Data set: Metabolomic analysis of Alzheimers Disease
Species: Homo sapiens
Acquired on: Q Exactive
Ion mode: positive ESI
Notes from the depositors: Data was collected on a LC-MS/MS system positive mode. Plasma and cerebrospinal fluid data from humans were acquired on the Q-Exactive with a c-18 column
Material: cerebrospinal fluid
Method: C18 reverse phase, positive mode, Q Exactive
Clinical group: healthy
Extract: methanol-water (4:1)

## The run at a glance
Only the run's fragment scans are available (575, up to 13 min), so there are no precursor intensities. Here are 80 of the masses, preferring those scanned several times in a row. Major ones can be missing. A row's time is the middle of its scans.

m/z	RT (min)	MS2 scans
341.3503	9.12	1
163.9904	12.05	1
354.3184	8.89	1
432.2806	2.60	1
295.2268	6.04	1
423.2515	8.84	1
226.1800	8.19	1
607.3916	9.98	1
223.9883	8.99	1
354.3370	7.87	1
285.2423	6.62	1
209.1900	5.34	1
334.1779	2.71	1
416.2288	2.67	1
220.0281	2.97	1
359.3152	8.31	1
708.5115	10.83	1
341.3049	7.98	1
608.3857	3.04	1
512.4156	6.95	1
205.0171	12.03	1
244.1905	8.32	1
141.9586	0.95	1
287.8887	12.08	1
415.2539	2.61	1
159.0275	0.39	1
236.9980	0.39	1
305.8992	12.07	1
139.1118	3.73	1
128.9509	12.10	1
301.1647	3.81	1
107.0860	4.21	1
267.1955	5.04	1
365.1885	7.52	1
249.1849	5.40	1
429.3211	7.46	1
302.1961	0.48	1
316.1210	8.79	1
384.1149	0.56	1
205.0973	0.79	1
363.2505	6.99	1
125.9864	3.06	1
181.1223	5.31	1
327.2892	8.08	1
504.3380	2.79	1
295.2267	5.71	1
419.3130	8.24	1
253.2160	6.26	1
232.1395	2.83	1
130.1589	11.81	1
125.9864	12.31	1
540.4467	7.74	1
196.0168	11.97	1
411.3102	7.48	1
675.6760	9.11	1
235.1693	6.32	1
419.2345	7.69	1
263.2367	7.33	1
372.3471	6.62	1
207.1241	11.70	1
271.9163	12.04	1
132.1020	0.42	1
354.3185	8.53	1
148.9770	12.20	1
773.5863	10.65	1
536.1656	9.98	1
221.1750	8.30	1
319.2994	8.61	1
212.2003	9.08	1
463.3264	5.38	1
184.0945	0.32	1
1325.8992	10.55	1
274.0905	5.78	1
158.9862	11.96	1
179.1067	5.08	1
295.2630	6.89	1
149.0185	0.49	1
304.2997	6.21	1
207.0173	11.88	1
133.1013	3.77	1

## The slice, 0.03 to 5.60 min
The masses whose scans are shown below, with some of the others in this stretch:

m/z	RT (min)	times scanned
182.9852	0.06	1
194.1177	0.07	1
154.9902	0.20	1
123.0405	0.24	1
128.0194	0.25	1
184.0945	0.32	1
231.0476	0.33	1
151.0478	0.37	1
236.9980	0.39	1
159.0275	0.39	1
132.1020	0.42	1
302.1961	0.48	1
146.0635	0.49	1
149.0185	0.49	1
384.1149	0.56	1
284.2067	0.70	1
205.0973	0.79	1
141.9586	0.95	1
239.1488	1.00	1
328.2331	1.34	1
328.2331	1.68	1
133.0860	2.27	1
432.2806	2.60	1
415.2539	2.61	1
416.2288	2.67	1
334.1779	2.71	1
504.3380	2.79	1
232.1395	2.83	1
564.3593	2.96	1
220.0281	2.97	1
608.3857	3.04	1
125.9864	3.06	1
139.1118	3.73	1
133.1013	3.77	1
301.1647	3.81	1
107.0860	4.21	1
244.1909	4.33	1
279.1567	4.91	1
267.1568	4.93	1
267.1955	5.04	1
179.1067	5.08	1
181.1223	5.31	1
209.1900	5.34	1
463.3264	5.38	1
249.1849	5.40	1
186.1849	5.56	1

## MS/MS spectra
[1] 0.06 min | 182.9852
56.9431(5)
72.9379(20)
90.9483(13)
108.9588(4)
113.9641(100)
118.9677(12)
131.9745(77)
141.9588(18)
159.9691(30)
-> Likely inorganic or metal-containing ion. Estimated probability 0.80.

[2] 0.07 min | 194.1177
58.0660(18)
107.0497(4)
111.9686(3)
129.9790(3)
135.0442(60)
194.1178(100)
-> Tentatively (4-carboxyphenyl)methyl-trimethylazanium, C[N+](C)(C)Cc1ccc(C(=O)O)cc1 (C11H16NO2, [M]+). Estimated probability 0.58.
Possible structures for C11H16NO2 [M]+ (probability):
  58% (4-carboxyphenyl)methyl-trimethylazanium, C[N+](C)(C)Cc1ccc(C(=O)O)cc1
  6% (3-carboxyphenyl)methyl-trimethylazanium, C[N+](C)(C)Cc1cccc(C(=O)O)c1
  36% none of these
Peak assignments:
  m/z 58.0660 C3H8N+
  m/z 107.0497 C7H7O+ (C4H9NO lost)
  m/z 135.0442 C8H7O2+ (C3H9N lost)
  m/z 194.1178 precursor

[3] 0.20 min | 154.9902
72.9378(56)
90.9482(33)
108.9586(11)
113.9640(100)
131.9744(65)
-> Likely inorganic or metal-containing ion. Estimated probability 0.80.

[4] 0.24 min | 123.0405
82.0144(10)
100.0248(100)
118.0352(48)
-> Likely magnesium adduct ion: MgC4H7N2O+. Estimated probability 0.89.

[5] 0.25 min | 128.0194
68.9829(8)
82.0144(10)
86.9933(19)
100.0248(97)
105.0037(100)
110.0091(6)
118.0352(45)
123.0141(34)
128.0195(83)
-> Likely magnesium adduct ion: MgC3H6NO3+. Estimated probability 0.73.

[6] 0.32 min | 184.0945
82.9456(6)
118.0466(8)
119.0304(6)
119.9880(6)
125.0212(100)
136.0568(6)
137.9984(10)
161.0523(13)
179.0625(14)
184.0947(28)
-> Likely Carnitine, C[N+](C)(C)CC(O)CC(=O)O (C7H15NO3, [M+Na]+). Estimated probability 0.78.
Possible structures for C7H16NO3 [M+Na]+ (probability):
  78% Carnitine, C[N+](C)(C)CC(O)CC(=O)O
  22% none of these
Peak assignments:
  m/z 125.0212 C4H6NaO3+ (C3H9N lost)
  m/z 184.0947 precursor

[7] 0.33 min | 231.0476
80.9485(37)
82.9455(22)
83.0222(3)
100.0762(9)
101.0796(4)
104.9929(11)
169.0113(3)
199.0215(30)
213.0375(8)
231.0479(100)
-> Likely formula C7H12O7 ([M+Na]+, ion C7H12NaO7+).

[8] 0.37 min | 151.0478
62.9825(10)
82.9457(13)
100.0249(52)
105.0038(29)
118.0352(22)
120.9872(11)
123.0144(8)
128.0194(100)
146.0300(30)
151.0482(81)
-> Ion formula C5H8N2NaO2+; adduct and structure open. This ion alone may not settle the call. Some main peaks are unassigned, so the spectrum may be mixed.

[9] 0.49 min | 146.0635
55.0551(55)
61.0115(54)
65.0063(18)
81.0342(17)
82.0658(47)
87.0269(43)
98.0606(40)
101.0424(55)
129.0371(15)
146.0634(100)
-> Tentatively 5-methylsulfinylpentyl nitrile, C[S+]([O-])CCCCC#N (C6H11NOS, [M+H]+). Estimated probability 0.65. Likely class: Sulfoxides.
Possible structures for C6H11NOS [M+H]+ (probability):
  65% 5-methylsulfinylpentyl nitrile, C[S+]([O-])CCCCC#N
  35% none of these
Peak assignments:
  m/z 55.0551 C4H7+ (C2H5NOS lost)
  m/z 61.0115 C2H5S+ (C4H7NO lost)
  m/z 65.0063 CH5OS+ (C5H7N lost)
  m/z 81.0342 C5H5O+
  m/z 82.0658 C5H8N+ (CH4OS lost)
  m/z 87.0269 C4H7S+ (C2H5NO lost)
  m/z 98.0606 C5H8NO+ (CH4S lost)
  m/z 101.0424 C5H9S+ (CH3NO lost)
  m/z 129.0371 C6H9OS+ (NH3 lost)
  m/z 146.0634 precursor

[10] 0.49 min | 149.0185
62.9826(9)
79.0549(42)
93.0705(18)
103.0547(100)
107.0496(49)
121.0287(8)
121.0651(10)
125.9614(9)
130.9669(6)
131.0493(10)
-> Formula: undetermined. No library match.

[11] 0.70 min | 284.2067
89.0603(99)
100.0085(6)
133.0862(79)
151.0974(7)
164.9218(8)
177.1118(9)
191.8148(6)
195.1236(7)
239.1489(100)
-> Tentatively 3,6,9,12,15-Pentaoxaheptadecan-1-ol, CCOCCOCCOCCOCCOCCO (C12H26O6, [M+NH4]+). Estimated probability 0.54. Likely class: Organooxygen compounds.
Possible structures for C12H26O6 [M+NH4]+ (probability):
  54% 3,6,9,12,15-Pentaoxaheptadecan-1-ol, CCOCCOCCOCCOCCOCCO
  46% none of these
Peak assignments:
  m/z 89.0603 C4H9O2+
  m/z 133.0862 C6H13O3+
  m/z 151.0974 C6H15O4+
  m/z 195.1236 C8H19O5+ (C4H11NO lost)
  m/z 239.1489 C10H23O6+ (C2H7N lost)

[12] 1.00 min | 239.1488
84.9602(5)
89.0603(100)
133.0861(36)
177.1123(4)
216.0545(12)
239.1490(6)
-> Likely pentaethylene glycol, OCCOCCOCCOCCOCCO (C10H22O6, [M+H]+). Estimated probability 0.84. Likely class: Organooxygen compounds.
Possible structures for C10H22O6 [M+H]+ (probability):
  84% pentaethylene glycol, OCCOCCOCCOCCOCCO
  16% none of these
Peak assignments:
  m/z 89.0603 C4H9O2+ from *CCOCCO
  m/z 133.0861 C6H13O3+ from *CCOCCOCCO
  m/z 177.1123 C8H17O4+ from *CCOCCOCCOCCO
  m/z 239.1490 precursor

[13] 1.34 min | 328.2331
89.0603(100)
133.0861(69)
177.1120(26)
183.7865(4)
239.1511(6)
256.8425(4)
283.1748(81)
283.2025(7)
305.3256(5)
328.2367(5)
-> Tentatively CCOCCOCCOCCOCCOCCOCCO (C14H30O7, [M+NH4]+). Estimated probability 0.63. Likely class: Organooxygen compounds.
Possible structures for C14H30O7 [M+NH4]+ (probability):
  63% CCOCCOCCOCCOCCOCCOCCO
  37% none of these
Peak assignments:
  m/z 89.0603 C4H9O2+
  m/z 133.0861 C6H13O3+
  m/z 177.1120 C8H17O4+
  m/z 328.2367 precursor

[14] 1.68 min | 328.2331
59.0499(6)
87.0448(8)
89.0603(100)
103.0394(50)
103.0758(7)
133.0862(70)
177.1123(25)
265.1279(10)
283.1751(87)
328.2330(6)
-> Tentatively CCOCCOCCOCCOCCOCCOCCO (C14H30O7, [M+NH4]+). Estimated probability 0.60. Likely class: Organooxygen compounds.
Possible structures for C14H30O7 [M+NH4]+ (probability):
  60% CCOCCOCCOCCOCCOCCOCCO
  40% none of these
Peak assignments:
  m/z 59.0499 C3H7O+
  m/z 87.0448 C4H7O2+
  m/z 89.0603 C4H9O2+
  m/z 103.0394 C4H7O3+
  m/z 103.0758 C5H11O2+
  m/z 133.0862 C6H13O3+
  m/z 177.1123 C8H17O4+
  m/z 283.1751 C12H27O7+ (C2H7N lost)
  m/z 328.2330 precursor

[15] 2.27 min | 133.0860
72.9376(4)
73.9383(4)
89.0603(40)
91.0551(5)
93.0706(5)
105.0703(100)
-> Best ion formula, uncertain: C6H13O3+. May be an in-source fragment. Some main peaks are unassigned, so the spectrum may be mixed.

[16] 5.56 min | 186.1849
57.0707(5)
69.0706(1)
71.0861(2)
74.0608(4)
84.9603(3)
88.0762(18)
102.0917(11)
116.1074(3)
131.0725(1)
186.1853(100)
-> Likely undecanamide, CCCCCCCCCCC(N)=O or a close isomer (C11H23NO, [M+H]+). Estimated probability 0.71. Likely class: Fatty Acyls.
Peak assignments:
  m/z 57.0707 C4H9+
  m/z 69.0706 C5H9+
  m/z 71.0861 C5H11+
  m/z 74.0608 C3H8NO+
  m/z 88.0762 C4H10NO+ (C7H14 lost)
  m/z 102.0917 C5H12NO+ (C6H12 lost)
  m/z 116.1074 C6H14NO+ (C5H10 lost)
  m/z 186.1853 precursor

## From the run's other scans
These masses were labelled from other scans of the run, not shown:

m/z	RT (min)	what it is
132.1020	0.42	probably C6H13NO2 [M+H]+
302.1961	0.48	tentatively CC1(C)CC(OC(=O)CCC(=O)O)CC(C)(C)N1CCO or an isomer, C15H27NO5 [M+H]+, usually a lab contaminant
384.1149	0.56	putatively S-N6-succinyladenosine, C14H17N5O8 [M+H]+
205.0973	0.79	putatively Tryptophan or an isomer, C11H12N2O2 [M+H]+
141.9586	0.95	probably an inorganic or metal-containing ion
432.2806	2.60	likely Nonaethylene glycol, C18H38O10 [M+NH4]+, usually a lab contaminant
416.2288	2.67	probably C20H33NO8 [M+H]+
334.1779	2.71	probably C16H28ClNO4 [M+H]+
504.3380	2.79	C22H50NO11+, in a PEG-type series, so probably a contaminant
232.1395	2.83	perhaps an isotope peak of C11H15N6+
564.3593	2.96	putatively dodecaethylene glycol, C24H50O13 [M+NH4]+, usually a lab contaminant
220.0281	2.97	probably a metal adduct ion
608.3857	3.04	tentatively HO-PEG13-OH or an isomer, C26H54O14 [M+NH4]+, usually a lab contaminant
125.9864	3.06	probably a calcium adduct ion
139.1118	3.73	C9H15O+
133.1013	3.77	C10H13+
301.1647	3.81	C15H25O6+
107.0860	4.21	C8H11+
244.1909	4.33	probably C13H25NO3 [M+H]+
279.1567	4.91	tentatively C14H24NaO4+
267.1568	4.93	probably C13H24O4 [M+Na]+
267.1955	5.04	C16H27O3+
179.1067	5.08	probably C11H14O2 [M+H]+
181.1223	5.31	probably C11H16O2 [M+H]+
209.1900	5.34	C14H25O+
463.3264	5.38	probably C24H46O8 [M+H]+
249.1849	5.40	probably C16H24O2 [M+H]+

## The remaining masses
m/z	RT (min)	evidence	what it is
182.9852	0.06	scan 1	probably an inorganic or metal-containing ion
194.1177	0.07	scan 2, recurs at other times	tentatively (4-carboxyphenyl)methyl-trimethylazanium, C11H16NO2 [M]+, usually a lab contaminant (perhaps background, or a peak's tail)
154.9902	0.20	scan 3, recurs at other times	probably an inorganic or metal-containing ion (perhaps background, or a peak's tail)
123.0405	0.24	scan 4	probably a magnesium adduct ion
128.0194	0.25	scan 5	probably a magnesium adduct ion
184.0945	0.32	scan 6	likely Carnitine, C7H15NO3 [M+Na]+
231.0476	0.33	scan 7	probably C7H12O7 [M+Na]+
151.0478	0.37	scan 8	probably C5H8N2NaO2+ (the spectrum may be mixed)
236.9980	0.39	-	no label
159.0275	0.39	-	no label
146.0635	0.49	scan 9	tentatively 5-methylsulfinylpentyl nitrile, C6H11NOS [M+H]+
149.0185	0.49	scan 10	no label
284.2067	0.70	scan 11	tentatively 3,6,9,12,15-Pentaoxaheptadecan-1-ol, C12H26O6 [M+NH4]+, usually a lab contaminant
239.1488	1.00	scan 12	likely pentaethylene glycol, C10H22O6 [M+H]+, usually a lab contaminant
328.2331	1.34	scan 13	tentatively CCOCCOCCOCCOCCOCCOCCO, C14H30O7 [M+NH4]+, usually a lab contaminant
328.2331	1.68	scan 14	tentatively CCOCCOCCOCCOCCOCCOCCO, C14H30O7 [M+NH4]+, usually a lab contaminant
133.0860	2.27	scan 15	tentatively C6H13O3+ (the spectrum may be mixed)
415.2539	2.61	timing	probably [M+H]+ of the molecule that gives 432.2806 (likely Nonaethylene glycol), usually a lab contaminant
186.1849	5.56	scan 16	likely undecanamide or an isomer, C11H23NO [M+H]+

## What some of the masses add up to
- At 2.60 min, 2 masses probably come from one molecule, likely Nonaethylene glycol (C18H38O10), usually a lab contaminant: 432.2806 [M+NH4]+ and 415.2539 [M+H]+.